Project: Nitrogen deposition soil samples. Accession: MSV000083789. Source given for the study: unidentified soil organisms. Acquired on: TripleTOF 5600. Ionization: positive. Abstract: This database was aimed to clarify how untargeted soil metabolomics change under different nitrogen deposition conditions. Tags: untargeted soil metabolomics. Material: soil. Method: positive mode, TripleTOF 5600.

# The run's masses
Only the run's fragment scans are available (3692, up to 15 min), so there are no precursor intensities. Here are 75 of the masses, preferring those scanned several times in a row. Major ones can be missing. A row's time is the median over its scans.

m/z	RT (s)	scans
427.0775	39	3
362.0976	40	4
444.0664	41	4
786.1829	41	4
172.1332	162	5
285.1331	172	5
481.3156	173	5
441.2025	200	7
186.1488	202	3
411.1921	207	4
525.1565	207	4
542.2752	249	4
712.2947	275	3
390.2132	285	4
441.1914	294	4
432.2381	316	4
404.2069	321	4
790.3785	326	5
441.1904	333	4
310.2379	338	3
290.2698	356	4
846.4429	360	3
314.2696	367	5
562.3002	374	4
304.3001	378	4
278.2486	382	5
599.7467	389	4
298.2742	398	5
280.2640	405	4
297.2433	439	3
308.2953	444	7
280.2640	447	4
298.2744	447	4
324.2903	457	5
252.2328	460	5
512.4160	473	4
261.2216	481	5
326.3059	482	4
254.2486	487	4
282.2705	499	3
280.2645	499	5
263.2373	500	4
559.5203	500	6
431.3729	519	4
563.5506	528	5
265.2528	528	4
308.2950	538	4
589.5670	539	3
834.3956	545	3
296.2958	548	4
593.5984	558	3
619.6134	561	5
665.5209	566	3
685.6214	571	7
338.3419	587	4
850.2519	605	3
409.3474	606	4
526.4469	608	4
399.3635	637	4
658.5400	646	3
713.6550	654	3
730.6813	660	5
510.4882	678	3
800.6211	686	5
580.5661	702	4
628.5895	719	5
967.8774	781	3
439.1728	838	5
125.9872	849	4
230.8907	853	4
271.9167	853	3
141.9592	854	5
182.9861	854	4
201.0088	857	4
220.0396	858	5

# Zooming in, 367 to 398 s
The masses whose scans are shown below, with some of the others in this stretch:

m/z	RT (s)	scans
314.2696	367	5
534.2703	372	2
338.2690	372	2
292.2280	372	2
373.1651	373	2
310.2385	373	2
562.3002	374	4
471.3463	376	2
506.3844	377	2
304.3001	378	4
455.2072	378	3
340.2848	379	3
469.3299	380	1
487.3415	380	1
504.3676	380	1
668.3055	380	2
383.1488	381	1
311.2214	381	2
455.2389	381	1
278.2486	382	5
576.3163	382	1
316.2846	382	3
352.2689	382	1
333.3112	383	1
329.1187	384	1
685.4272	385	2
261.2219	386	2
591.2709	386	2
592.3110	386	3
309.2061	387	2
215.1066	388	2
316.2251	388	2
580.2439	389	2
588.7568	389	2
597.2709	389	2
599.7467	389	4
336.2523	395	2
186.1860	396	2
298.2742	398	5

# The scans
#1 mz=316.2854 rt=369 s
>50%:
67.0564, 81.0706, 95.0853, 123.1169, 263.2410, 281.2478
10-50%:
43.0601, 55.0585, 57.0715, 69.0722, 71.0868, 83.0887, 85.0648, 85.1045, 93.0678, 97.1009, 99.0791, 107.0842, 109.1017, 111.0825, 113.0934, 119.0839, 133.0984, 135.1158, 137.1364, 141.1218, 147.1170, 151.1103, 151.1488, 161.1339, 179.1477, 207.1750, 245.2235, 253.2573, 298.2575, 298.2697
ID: The ion is C18H38NO3+.

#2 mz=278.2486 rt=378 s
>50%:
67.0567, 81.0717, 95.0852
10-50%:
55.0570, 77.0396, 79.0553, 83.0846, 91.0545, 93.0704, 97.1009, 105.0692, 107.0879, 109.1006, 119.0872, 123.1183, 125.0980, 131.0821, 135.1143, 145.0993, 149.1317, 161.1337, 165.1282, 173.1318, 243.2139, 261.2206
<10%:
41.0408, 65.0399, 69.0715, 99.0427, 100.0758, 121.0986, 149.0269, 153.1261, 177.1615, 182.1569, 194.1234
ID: The ion is C18H32NO+. (p = 0.98).
Assigned peaks: 65.0399 C5H5+ | 69.0715 C5H9+ | 77.0396 C6H5+ | 79.0553 C6H7+ | 81.0717 C6H9+ | 83.0846 C6H11+ | 91.0545 C7H7+ | 93.0704 C7H9+ | 95.0852 C7H11+ | 97.1009 C7H13+ | 100.0758 C5H10NO+ | 105.0692 C8H9+ | 109.1006 C8H13+ | 119.0872 C9H11+ | 123.1183 C9H15+ | 125.0980 C8H13O+ | 149.1317 C11H17+ | 161.1337 C12H17+ | 165.1282 C11H17O+ | 261.2206 C18H29O+ (loss of NH3)

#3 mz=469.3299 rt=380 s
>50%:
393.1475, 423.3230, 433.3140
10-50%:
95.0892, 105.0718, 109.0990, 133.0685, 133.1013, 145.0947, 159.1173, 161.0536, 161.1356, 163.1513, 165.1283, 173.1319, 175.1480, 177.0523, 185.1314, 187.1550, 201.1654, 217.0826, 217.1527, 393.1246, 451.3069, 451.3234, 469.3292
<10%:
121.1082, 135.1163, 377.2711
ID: Tentative composition C30H45O4+. Much of the strong signal is not assigned to this ion.

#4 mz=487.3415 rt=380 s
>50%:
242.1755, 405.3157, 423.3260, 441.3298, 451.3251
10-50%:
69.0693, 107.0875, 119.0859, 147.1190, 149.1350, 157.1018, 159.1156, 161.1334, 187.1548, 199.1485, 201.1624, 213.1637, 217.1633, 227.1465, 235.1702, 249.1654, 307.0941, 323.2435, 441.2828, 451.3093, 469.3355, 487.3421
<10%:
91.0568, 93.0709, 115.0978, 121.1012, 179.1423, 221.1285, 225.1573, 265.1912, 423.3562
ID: Tentative composition C30H47O5+. (p = 0.90).
Assigned peaks: 69.0693 C5H9+ | 93.0709 C7H9+ | 119.0859 C9H11+ | 121.1012 C9H13+ | 157.1018 C12H13+ | 161.1334 C12H17+ | 179.1423 C12H19O+ | 199.1485 C15H19+ | 213.1637 C16H21+ | 235.1702 C15H23O2+ | 249.1654 C19H21+ | 405.3157 C29H41O+ | 423.3260 C29H43O2+ (loss of CH2O2 + H2O) | 451.3251 C30H43O3+ (loss of 2 H2O) | 469.3355 C30H45O4+ (loss of H2O) | 487.3421 precursor

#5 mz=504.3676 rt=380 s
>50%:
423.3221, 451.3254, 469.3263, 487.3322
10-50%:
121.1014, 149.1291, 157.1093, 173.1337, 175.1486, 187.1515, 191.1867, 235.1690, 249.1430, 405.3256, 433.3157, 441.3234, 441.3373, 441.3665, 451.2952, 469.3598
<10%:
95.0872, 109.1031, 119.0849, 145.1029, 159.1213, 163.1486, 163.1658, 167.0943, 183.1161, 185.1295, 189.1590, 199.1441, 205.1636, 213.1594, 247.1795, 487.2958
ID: The ion is C30H50NO5+.

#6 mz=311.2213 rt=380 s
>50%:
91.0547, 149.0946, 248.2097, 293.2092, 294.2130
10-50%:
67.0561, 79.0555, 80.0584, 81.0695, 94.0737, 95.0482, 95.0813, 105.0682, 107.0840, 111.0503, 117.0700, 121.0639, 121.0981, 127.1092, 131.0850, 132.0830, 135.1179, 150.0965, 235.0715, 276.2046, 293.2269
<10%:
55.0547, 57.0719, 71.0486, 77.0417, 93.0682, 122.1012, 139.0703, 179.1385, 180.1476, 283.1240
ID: Tentative composition C18H31O4+. Much of the strong signal is not assigned to this ion.

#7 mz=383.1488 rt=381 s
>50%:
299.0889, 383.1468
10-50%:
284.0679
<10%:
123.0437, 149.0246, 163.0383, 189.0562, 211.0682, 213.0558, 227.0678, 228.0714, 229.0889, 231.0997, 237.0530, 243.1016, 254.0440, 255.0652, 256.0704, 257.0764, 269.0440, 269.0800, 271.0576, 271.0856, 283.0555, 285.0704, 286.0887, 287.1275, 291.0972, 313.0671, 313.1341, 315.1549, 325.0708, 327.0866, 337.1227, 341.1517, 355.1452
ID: Likely formula C22H22O6 ([M+H]+, ion C22H23O6+).

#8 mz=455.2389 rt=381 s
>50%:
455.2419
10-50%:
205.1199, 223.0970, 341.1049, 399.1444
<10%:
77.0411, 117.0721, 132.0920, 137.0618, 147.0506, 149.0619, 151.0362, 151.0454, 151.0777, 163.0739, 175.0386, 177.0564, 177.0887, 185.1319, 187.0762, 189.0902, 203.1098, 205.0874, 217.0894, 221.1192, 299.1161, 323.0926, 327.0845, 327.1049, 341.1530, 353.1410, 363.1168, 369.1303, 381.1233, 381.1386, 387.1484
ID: Likely formula C25H36O6 ([M+Na]+, ion C25H36NaO6+). (p = 0.92). Class: Benzene and substituted derivatives. Another ion of the same compound would help confirm this.
Assigned peaks: 151.0362 C6H8NaO3+ | 163.0739 C8H12NaO2+ | 177.0564 C10H9O3+ | 177.0887 C9H14NaO2+ | 187.0762 C12H11O2+ | 205.0874 C12H13O3+ | 205.1199 C11H18NaO2+ | 221.1192 C13H17O3+ | 223.0970 C12H15O4+ | 327.0845 C16H16NaO6+ | 369.1303 C19H22NaO6+ (loss of C6H14) | 455.2419 precursor

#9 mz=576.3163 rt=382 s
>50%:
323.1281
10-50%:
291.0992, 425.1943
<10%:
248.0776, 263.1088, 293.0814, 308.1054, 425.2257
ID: Tentative composition C31H46NO9+. Much of the strong signal is not assigned to this ion.

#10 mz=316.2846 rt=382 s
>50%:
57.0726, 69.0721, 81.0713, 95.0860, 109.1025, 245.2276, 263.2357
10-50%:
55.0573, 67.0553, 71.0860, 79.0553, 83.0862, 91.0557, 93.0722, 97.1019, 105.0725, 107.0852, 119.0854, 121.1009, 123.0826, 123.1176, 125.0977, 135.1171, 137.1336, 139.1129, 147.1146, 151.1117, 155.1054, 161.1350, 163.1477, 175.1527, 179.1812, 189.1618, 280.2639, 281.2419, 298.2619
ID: The ion is C18H38NO3+. (p = 1.00).
Assigned peaks: 67.0553 C5H7+ | 71.0860 C5H11+ | 79.0553 C6H7+ | 81.0713 C6H9+ | 83.0862 C6H11+ | 91.0557 C7H7+ | 95.0860 C7H11+ | 97.1019 C7H13+ | 107.0852 C8H11+ | 109.1025 C8H13+ | 119.0854 C9H11+ | 121.1009 C9H13+ | 123.1176 C9H15+ | 125.0977 C8H13O+ | 135.1171 C10H15+ | 137.1336 C10H17+ | 139.1129 C9H15O+ | 151.1117 C10H15O+ | 163.1477 C12H19+ | 245.2276 C18H29+ | 263.2357 C18H31O+ (loss of 2 H2O + NH3) | 280.2639 C18H34NO+ (loss of 2 H2O)

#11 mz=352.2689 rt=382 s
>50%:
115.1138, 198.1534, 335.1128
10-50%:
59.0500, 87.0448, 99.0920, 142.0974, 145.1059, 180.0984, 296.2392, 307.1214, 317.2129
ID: Low-mass fragments fit 99.0920 C5H11N2+, 87.0448 C4H7O2+, 59.0500 C3H7O+.

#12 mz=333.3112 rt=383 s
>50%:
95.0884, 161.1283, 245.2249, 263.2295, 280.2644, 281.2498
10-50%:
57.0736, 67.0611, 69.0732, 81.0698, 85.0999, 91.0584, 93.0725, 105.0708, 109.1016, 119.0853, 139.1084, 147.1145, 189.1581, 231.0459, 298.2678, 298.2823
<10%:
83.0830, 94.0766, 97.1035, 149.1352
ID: Tentative composition C18H41N2O3+. Another ion of the same compound would help confirm this.

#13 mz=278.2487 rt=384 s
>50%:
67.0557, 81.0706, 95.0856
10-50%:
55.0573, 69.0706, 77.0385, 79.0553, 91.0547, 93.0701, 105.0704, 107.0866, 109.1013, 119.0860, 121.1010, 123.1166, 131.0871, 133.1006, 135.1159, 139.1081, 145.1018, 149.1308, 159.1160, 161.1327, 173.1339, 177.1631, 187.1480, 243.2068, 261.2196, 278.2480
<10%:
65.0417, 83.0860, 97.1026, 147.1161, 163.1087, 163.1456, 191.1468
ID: The ion is C18H32NO+. (p = 0.98). Class: Fatty Acyls.
Assigned peaks: 67.0557 C5H7+ | 69.0706 C5H9+ | 77.0385 C6H5+ | 79.0553 C6H7+ | 81.0706 C6H9+ | 83.0860 C6H11+ | 91.0547 C7H7+ | 93.0701 C7H9+ | 95.0856 C7H11+ | 97.1026 C7H13+ | 105.0704 C8H9+ | 107.0866 C8H11+ | 109.1013 C8H13+ | 119.0860 C9H11+ | 121.1010 C9H13+ | 123.1166 C9H15+ | 131.0871 C10H11+ | 133.1006 C10H13+ | 135.1159 C10H15+ | 145.1018 C11H13+ | 147.1161 C11H15+ | 161.1327 C12H17+ | 177.1631 C13H21+ | 278.2480 precursor

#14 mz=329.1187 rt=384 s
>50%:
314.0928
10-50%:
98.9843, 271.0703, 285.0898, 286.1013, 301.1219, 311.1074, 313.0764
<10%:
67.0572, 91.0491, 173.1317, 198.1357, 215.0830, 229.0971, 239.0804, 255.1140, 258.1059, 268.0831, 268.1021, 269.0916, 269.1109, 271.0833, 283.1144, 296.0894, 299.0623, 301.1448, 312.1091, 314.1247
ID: Losses from the precursor: H2O to 311.1074. Formula candidates: C14H21N2O5S+ 0.10.

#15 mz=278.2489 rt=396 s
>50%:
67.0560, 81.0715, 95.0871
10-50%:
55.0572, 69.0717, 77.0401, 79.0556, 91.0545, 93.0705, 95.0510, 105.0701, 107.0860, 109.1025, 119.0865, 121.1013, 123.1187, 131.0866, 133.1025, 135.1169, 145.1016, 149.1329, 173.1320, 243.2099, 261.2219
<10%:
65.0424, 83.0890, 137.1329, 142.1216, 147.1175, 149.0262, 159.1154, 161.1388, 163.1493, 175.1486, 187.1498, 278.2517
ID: The ion is C18H32NO+. (p = 0.98). Class: Fatty Acyls.
Assigned peaks: 67.0560 C5H7+ | 77.0401 C6H5+ | 79.0556 C6H7+ | 81.0715 C6H9+ | 91.0545 C7H7+ | 93.0705 C7H9+ | 95.0510 C6H7O+ | 95.0871 C7H11+ | 105.0701 C8H9+ | 107.0860 C8H11+ | 109.1025 C8H13+ | 119.0865 C9H11+ | 121.1013 C9H13+ | 123.1187 C9H15+ | 131.0866 C10H11+ | 133.1025 C10H13+ | 135.1169 C10H15+ | 137.1329 C10H17+ | 142.1216 C8H16NO+ | 145.1016 C11H13+ | 147.1175 C11H15+ | 149.1329 C11H17+ | 163.1493 C12H19+ | 175.1486 C13H19+ | 243.2099 C18H27+ (loss of H2O + NH3) | 261.2219 C18H29O+ (loss of NH3) | 278.2517 precursor

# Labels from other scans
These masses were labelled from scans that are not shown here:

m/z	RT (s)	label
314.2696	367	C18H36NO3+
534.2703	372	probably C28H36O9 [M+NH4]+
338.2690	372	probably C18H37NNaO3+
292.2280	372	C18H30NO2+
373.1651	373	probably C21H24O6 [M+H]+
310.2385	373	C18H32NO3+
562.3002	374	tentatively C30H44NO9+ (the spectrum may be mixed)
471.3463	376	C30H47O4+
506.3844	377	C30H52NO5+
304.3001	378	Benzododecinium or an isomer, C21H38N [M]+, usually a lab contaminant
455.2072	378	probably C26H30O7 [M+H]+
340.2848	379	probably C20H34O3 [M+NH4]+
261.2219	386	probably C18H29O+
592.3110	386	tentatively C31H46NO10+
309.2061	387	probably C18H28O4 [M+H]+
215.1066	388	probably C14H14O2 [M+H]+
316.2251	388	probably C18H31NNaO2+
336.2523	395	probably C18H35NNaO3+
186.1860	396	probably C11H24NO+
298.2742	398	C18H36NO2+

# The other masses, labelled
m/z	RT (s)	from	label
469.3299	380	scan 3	tentatively C30H45O4+ (the spectrum may be mixed)
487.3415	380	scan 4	tentatively C30H47O5+
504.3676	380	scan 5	probably C30H50NO5+
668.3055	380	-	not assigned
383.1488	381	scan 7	probably C22H22O6 [M+H]+
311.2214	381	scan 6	tentatively C18H31O4+ (the spectrum may be mixed)
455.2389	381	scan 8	probably C25H36O6 [M+Na]+
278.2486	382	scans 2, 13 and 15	C18H32NO+
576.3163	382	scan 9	tentatively C31H46NO9+ (the spectrum may be mixed)
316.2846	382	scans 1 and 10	probably C18H38NO3+
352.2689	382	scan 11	not assigned
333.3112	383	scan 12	tentatively C18H41N2O3+
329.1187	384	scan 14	not assigned
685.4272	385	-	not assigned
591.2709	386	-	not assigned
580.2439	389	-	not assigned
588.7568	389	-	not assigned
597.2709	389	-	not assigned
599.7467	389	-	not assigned